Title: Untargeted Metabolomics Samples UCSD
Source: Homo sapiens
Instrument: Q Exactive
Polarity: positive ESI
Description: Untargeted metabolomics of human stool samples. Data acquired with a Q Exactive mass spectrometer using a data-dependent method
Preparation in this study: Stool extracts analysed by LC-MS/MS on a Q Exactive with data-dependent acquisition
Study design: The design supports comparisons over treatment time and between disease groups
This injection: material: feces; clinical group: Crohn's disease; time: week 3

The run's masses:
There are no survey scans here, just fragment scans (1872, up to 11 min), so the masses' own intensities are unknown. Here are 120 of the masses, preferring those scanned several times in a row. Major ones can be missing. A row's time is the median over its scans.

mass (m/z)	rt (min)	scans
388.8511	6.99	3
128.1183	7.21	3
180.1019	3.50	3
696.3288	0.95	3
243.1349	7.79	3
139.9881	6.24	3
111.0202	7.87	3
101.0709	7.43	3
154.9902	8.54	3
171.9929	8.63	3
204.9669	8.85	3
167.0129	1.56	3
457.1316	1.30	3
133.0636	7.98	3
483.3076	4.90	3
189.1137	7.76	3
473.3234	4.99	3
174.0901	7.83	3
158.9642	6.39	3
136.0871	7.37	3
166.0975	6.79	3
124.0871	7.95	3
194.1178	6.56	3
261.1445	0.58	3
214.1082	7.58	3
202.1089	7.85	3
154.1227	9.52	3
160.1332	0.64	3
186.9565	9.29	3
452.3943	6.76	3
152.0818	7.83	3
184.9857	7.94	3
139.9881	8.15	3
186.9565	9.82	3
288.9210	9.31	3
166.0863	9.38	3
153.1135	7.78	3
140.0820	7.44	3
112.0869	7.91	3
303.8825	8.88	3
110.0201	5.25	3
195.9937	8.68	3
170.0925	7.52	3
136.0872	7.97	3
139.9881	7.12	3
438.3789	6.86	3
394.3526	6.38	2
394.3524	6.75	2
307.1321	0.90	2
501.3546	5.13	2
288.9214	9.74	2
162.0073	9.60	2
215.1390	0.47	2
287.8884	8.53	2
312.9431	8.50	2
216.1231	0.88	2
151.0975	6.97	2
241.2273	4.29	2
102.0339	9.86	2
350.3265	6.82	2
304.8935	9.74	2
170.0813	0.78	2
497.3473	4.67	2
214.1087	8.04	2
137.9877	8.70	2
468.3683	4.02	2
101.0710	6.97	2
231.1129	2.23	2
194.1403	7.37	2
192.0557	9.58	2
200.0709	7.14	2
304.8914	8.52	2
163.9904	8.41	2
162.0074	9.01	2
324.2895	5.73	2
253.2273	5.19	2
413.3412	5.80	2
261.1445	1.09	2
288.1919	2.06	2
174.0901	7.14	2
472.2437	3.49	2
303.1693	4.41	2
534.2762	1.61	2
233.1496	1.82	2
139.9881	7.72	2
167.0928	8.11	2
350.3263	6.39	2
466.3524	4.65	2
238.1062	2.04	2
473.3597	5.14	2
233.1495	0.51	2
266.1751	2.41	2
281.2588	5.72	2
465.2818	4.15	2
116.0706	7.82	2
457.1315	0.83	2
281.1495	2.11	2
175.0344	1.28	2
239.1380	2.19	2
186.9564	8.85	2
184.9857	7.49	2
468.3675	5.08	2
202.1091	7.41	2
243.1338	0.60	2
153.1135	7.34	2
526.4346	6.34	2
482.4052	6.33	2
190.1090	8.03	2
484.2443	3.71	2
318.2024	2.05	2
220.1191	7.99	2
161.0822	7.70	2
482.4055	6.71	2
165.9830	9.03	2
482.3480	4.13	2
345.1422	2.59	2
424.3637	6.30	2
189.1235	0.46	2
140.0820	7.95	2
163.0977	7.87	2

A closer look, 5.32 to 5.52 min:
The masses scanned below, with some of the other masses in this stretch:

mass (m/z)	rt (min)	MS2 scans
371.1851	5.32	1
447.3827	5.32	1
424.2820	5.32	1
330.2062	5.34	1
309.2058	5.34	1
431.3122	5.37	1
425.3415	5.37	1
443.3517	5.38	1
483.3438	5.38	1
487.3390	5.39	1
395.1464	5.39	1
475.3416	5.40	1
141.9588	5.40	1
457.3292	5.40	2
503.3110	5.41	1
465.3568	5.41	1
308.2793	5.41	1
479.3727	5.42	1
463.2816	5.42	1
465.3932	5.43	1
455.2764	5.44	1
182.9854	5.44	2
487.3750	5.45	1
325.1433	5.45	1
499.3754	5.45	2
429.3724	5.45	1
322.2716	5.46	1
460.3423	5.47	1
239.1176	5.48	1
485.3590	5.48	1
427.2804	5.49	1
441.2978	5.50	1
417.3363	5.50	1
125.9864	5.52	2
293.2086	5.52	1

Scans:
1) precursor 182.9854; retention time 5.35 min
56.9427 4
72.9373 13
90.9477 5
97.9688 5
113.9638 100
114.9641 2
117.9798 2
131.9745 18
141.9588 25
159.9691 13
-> Reads as inorganic or metal-containing ion.

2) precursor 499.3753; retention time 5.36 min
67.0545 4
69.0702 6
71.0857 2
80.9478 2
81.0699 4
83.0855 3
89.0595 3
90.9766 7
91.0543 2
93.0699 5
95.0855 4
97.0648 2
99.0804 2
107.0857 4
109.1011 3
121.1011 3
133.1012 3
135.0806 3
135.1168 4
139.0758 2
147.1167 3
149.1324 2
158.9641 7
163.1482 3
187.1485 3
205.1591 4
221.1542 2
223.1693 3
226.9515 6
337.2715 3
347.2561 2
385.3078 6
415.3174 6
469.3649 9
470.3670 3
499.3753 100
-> Ion formula probably C30H52NaO4+.
Peaks: 499.3753 = C30H52NaO4+ precursor | 469.3649 = C29H50NaO3+ (loss of CH2O) | 415.3174 = C25H44NaO3+ (loss of C5H8O) | 385.3078 = C24H42NaO2+ | 347.2561 = C20H36NaO3+ | 337.2715 = C19H38NaO3+ | 223.1693 = C14H23O2+ | 221.1542 = C14H21O2+ | 205.1591 = C14H21O+ | 187.1485 = C14H19+ | 163.1482 = C12H19+ | 149.1324 = C11H17+ | 147.1167 = C11H15+ | 139.0758 = C8H11O2+ | 135.1168 = C10H15+ | 135.0806 = C9H11O+ | 133.1012 = C10H13+ | 121.1011 = C9H13+ | 109.1011 = C8H13+ | 107.0857 = C8H11+ | 99.0804 = C6H11O+ | 97.0648 = C6H9O+ | 95.0855 = C7H11+ | 93.0699 = C7H9+ | 91.0543 = C7H7+ | 83.0855 = C6H11+ | 81.0699 = C6H9+ | 71.0857 = C5H11+ | 69.0702 = C5H9+ | 67.0545 = C5H7+

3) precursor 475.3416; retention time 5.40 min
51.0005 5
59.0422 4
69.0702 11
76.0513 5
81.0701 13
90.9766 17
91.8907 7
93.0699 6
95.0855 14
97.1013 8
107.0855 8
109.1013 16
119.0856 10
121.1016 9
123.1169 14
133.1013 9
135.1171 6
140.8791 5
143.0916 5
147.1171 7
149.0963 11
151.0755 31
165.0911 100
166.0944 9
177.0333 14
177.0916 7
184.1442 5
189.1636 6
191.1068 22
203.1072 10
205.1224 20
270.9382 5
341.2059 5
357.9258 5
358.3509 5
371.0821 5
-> Likely formula C29H46O5 ([M+H]+, ion C29H47O5+). Likely class: Prenol lipids.
Peaks: 205.1224 = C13H17O2+ | 203.1072 = C13H15O2+ | 191.1068 = C12H15O2+ | 189.1636 = C14H21+ | 177.0916 = C11H13O2+ | 165.0911 = C10H13O2+ | 151.0755 = C9H11O2+ | 149.0963 = C10H13O+ | 147.1171 = C11H15+ | 135.1171 = C10H15+ | 133.1013 = C10H13+ | 123.1169 = C9H15+ | 121.1016 = C9H13+ | 119.0856 = C9H11+ | 109.1013 = C8H13+ | 107.0855 = C8H11+ | 97.1013 = C7H13+ | 95.0855 = C7H11+ | 93.0699 = C7H9+ | 81.0701 = C6H9+ | 69.0702 = C5H9+

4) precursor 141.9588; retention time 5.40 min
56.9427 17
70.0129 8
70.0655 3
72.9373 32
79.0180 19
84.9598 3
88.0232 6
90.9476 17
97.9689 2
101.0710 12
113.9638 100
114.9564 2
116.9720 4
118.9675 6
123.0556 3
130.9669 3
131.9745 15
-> Reads as inorganic or metal-containing ion.

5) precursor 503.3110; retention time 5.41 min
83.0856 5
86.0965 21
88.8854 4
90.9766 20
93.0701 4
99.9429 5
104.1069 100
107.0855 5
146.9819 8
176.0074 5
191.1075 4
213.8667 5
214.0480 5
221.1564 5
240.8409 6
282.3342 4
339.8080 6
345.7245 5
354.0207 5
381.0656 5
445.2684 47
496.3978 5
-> Low-mass fragments fit 107.0855 C8H11+, 104.1069 C5H14NO+, 86.0965 C5H12N+, 83.0856 C6H11+. No confident formula. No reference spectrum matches.

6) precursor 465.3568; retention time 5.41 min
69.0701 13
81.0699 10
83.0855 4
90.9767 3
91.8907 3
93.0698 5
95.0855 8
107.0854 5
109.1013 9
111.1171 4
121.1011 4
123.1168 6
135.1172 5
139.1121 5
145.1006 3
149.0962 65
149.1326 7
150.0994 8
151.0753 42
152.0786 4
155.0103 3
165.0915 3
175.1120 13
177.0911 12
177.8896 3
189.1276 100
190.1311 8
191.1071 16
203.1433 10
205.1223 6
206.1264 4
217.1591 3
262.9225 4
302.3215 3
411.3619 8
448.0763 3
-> Ion formula probably C28H49O5+.
Peaks: 205.1223 = C13H17O2+ | 203.1433 = C14H19O+ | 191.1071 = C12H15O2+ | 189.1276 = C13H17O+ | 177.0911 = C11H13O2+ | 175.1120 = C12H15O+ | 151.0753 = C9H11O2+ | 149.1326 = C11H17+ | 149.0962 = C10H13O+ | 139.1121 = C9H15O+ | 135.1172 = C10H15+ | 123.1168 = C9H15+ | 121.1011 = C9H13+ | 111.1171 = C8H15+ | 109.1013 = C8H13+ | 107.0854 = C8H11+ | 95.0855 = C7H11+ | 93.0698 = C7H9+ | 83.0855 = C6H11+ | 81.0699 = C6H9+ | 69.0701 = C5H9+

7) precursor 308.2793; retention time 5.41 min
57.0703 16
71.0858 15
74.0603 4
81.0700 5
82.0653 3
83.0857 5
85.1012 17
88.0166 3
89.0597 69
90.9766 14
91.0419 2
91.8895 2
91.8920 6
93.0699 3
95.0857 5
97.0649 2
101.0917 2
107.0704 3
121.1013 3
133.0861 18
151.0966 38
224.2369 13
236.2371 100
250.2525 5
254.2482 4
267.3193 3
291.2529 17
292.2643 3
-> Ion formula probably C16H38NO4+. Likely class: Organooxygen compounds.
Peaks: 291.2529 = C16H35O4+ (loss of NH3) | 236.2371 = C16H30N+ | 224.2369 = C15H30N+ | 151.0966 = C6H15O4+ | 95.0857 = C7H11+ | 85.1012 = C6H13+ | 83.0857 = C6H11+ | 81.0700 = C6H9+ | 71.0858 = C5H11+ | 57.0703 = C4H9+

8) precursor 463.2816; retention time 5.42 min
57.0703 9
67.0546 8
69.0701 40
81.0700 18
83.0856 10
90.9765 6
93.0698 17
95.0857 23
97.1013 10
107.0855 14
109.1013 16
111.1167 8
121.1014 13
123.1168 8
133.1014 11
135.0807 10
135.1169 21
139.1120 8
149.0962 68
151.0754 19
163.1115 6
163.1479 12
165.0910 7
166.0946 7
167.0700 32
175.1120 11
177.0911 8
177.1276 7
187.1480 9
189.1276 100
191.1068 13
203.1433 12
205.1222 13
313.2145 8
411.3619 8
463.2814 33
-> Tentative formulas, best first: C23H44O7P+ 0.72; C28H40NaO4+ 0.10. The first would be C23H43O7P as [M+H]+. Assuming C23H44O7P+: fragment formulas: 313.2145 C14H34O5P+, 205.1222 C13H17O2+, 203.1433 C14H19O+, 191.1068 C12H15O2+, 189.1276 C13H17O+, 187.1480 C14H19+, 177.1276 C12H17O+, 177.0911 C11H13O2+, 175.1120 C12H15O+, 167.0700 C9H11O3+, 165.0910 C10H13O2+, 163.1479 C12H19+, 163.1115 C11H15O+, 151.0754 C9H11O2+, 149.0962 C10H13O+, 139.1120 C9H15O+, 135.1169 C10H15+, 135.0807 C9H11O+, 133.1014 C10H13+, 123.1168 C9H15+, 121.1014 C9H13+, 111.1167 C8H15+, 109.1013 C8H13+, 107.0855 C8H11+, 97.1013 C7H13+, 95.0857 C7H11+, 93.0698 C7H9+, 83.0856 C6H11+, 81.0700 C6H9+, 69.0701 C5H9+, 67.0546 C5H7+, 57.0703 C4H9+. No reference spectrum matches.

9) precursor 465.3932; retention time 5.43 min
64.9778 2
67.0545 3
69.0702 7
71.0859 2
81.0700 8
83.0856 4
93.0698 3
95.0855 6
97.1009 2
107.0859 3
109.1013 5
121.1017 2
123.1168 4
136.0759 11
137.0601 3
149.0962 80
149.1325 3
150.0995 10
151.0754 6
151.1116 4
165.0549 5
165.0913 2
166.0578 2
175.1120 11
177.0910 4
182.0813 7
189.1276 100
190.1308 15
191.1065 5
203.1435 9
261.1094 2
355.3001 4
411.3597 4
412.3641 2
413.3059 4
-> Likely formula C29H52O4 ([M+H]+, ion C29H53O4+).
Peaks: 203.1435 = C14H19O+ | 191.1065 = C12H15O2+ | 189.1276 = C13H17O+ | 177.0910 = C11H13O2+ | 175.1120 = C12H15O+ | 165.0549 = C9H9O3+ | 151.1116 = C10H15O+ | 151.0754 = C9H11O2+ | 149.0962 = C10H13O+ | 109.1013 = C8H13+ | 95.0855 = C7H11+ | 83.0856 = C6H11+ | 81.0700 = C6H9+ | 69.0702 = C5H9+

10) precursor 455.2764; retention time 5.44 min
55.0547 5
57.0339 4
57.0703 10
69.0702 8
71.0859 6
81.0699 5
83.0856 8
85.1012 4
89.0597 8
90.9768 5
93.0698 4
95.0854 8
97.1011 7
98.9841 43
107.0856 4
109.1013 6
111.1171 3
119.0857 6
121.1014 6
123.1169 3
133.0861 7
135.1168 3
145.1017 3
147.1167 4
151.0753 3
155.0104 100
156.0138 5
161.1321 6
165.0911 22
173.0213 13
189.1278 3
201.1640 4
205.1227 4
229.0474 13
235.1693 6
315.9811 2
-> Tentatively the lipid LPG O-15:1 (C21H43O8P, [M+H]+).
Peaks: 235.1693 = C15H23O2+ | 229.0474 = C6H14O7P+ | 205.1227 = C13H17O2+ | 173.0213 = C3H10O6P+ | 165.0911 = C10H13O2+ | 161.1321 = C12H17+ | 155.0104 = C3H8O5P+ | 133.0861 = C6H13O3+ | 121.1014 = C9H13+ | 119.0857 = C9H11+ | 109.1013 = C8H13+ | 107.0856 = C8H11+ | 98.9841 = H4O4P+ | 97.1011 = C7H13+ | 95.0854 = C7H11+ | 93.0698 = C7H9+ | 89.0597 = C4H9O2+ | 83.0856 = C6H11+ | 81.0699 = C6H9+ | 71.0859 = C5H11+ | 69.0702 = C5H9+ | 57.0703 = C4H9+ | 55.0547 = C4H7+

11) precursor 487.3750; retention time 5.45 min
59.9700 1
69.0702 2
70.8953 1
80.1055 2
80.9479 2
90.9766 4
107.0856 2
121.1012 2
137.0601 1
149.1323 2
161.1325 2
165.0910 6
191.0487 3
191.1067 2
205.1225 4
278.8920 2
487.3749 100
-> Comes out with scan 9, and together they fit one molecule, C29H52O4, as [M+H]+ there and [M+Na]+ here. That would make the ion C29H52NaO4+.
Peaks: 487.3749 = C29H52NaO4+ precursor | 205.1225 = C13H17O2+ | 191.1067 = C12H15O2+ | 165.0910 = C10H13O2+ | 161.1325 = C12H17+ | 149.1323 = C11H17+ | 137.0601 = C8H9O2+ | 121.1012 = C9H13+ | 107.0856 = C8H11+ | 69.0702 = C5H9+

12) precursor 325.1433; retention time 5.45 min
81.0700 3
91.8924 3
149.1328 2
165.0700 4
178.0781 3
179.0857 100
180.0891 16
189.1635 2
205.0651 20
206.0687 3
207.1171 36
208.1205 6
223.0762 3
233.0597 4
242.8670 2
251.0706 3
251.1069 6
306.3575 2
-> The ion is C20H21O4+.
Peaks: 251.1069 = C17H15O2+ (loss of C3H6O2) | 207.1171 = C16H15+ | 205.0651 = C15H9O+ | 179.0857 = C14H11+

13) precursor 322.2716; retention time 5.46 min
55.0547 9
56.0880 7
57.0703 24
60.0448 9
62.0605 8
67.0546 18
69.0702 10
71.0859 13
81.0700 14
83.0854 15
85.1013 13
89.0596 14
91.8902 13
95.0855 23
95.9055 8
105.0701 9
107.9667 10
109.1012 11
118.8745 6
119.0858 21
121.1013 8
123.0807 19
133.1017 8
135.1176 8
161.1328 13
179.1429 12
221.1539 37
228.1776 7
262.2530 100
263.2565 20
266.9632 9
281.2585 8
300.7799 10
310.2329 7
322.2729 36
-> The ion is C18H37NNaO2+. Likely class: Fatty Acyls. Another ion of the same compound would help confirm this.
Peaks: 322.2729 = C18H37NNaO2+ precursor | 262.2530 = C18H32N+ | 161.1328 = C12H17+ | 135.1176 = C10H15+ | 133.1017 = C10H13+ | 123.0807 = C8H11O+ | 121.1013 = C9H13+ | 119.0858 = C9H11+ | 109.1012 = C8H13+ | 105.0701 = C8H9+ | 95.0855 = C7H11+ | 85.1013 = C6H13+ | 83.0854 = C6H11+ | 81.0700 = C6H9+ | 71.0859 = C5H11+ | 69.0702 = C5H9+ | 67.0546 = C5H7+ | 62.0605 = C2H8NO+ | 60.0448 = C2H6NO+ | 57.0703 = C4H9+ | 55.0547 = C4H7+

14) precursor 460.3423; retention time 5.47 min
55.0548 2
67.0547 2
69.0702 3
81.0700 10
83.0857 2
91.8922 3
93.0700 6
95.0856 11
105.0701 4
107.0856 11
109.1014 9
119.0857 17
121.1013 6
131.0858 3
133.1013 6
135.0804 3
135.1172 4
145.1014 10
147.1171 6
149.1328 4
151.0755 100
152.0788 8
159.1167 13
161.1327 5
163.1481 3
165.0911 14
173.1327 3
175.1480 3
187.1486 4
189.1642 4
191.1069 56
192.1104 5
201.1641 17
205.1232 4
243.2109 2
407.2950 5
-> The ion is C28H46NO4+. Likely class: Prenol lipids.
Peaks: 407.2950 = C28H39O2+ (loss of 2 H2O + NH3) | 201.1641 = C15H21+ | 191.1069 = C12H15O2+ | 165.0911 = C10H13O2+ | 161.1327 = C12H17+ | 159.1167 = C12H15+ | 151.0755 = C9H11O2+ | 147.1171 = C11H15+ | 145.1014 = C11H13+ | 133.1013 = C10H13+ | 121.1013 = C9H13+ | 119.0857 = C9H11+ | 109.1014 = C8H13+ | 107.0856 = C8H11+ | 105.0701 = C8H9+ | 95.0856 = C7H11+ | 93.0700 = C7H9+ | 81.0700 = C6H9+

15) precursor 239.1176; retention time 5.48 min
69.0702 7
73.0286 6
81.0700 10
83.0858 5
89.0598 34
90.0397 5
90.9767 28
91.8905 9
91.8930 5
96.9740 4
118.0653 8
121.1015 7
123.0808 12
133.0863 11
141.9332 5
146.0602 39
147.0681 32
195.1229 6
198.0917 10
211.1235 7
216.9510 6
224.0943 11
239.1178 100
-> Ion formula probably C15H15N2O+. This spectrum alone may not be enough to confirm it.
Peaks: 239.1178 = C15H15N2O+ precursor | 224.0943 = C14H12N2O+• | 211.1235 = C14H15N2+ (loss of CO) | 198.0917 = C13H12NO+ (loss of C2H3N) | 147.0681 = C9H9NO+• | 146.0602 = C9H8NO+ (loss of C6H7N) | 123.0808 = C8H11O+ | 118.0653 = C8H8N+ | 81.0700 = C6H9+ | 69.0702 = C5H9+

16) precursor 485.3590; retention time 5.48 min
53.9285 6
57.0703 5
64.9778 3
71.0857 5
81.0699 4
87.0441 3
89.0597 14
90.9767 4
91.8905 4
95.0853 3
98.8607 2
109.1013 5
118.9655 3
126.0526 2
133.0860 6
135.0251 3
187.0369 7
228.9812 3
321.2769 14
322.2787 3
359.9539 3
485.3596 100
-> Low-mass fragments fit 133.0860 C6H13O3+, 109.1013 C8H13+, 95.0853 C7H11+, 89.0597 C4H9O2+, 87.0441 C4H7O2+, 81.0699 C6H9+, 71.0857 C5H11+, 57.0703 C4H9+. No confident formula. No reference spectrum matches.

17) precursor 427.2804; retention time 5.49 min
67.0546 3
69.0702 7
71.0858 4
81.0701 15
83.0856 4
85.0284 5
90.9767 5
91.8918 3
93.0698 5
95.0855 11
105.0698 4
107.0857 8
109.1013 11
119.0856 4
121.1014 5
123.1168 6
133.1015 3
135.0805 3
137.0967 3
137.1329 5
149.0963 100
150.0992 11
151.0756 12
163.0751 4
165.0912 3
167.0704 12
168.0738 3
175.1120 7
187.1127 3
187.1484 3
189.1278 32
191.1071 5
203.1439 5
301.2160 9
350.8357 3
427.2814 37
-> Low-mass fragments fit 151.0756 C9H11O2+, 149.0963 C10H13O+, 123.1168 C9H15+, 109.1013 C8H13+, 107.0857 C8H11+, 95.0855 C7H11+, 85.0284 C4H5O2+, 81.0701 C6H9+, 69.0702 C5H9+. No confident formula. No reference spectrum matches.

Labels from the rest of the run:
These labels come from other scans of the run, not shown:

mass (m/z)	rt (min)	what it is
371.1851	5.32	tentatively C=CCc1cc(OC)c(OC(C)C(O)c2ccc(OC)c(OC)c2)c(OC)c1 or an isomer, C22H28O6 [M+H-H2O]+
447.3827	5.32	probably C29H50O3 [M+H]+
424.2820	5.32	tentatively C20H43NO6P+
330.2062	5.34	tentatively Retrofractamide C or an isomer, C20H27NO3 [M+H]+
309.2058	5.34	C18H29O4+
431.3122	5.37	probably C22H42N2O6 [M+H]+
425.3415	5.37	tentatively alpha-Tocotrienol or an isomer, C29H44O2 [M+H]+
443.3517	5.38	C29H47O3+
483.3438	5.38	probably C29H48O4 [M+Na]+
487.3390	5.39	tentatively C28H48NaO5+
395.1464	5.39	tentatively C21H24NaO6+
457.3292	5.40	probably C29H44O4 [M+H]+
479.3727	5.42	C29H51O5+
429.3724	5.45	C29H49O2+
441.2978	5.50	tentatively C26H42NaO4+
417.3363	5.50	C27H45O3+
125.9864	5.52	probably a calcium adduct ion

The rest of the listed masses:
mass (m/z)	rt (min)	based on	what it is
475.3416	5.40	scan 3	probably C29H46O5 [M+H]+
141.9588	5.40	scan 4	probably an inorganic or metal-containing ion
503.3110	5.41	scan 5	unknown
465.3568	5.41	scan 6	tentatively C28H49O5+
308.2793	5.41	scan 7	tentatively C16H38NO4+
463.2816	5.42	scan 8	unknown
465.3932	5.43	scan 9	probably C29H52O4 [M+H]+
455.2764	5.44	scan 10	tentatively LPG O-15:1, C21H43O8P [M+H]+
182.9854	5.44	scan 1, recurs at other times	probably an inorganic or metal-containing ion (perhaps background, or a peak's tail)
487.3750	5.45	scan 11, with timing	probably [M+Na]+ of the molecule that gives 465.3932 (C29H52O4)
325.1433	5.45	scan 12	C20H21O4+
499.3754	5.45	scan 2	tentatively C30H52NaO4+
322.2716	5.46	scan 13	probably C18H37NNaO2+
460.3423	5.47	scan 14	C28H46NO4+
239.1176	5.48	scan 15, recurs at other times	tentatively C15H15N2O+ (perhaps background, or a peak's tail)
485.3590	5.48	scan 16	unknown
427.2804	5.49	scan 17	unknown
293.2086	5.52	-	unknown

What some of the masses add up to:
- At 5.43 min, 2 masses probably come from one molecule, C29H52O4: 465.3932 [M+H]+ and 487.3750 [M+Na]+.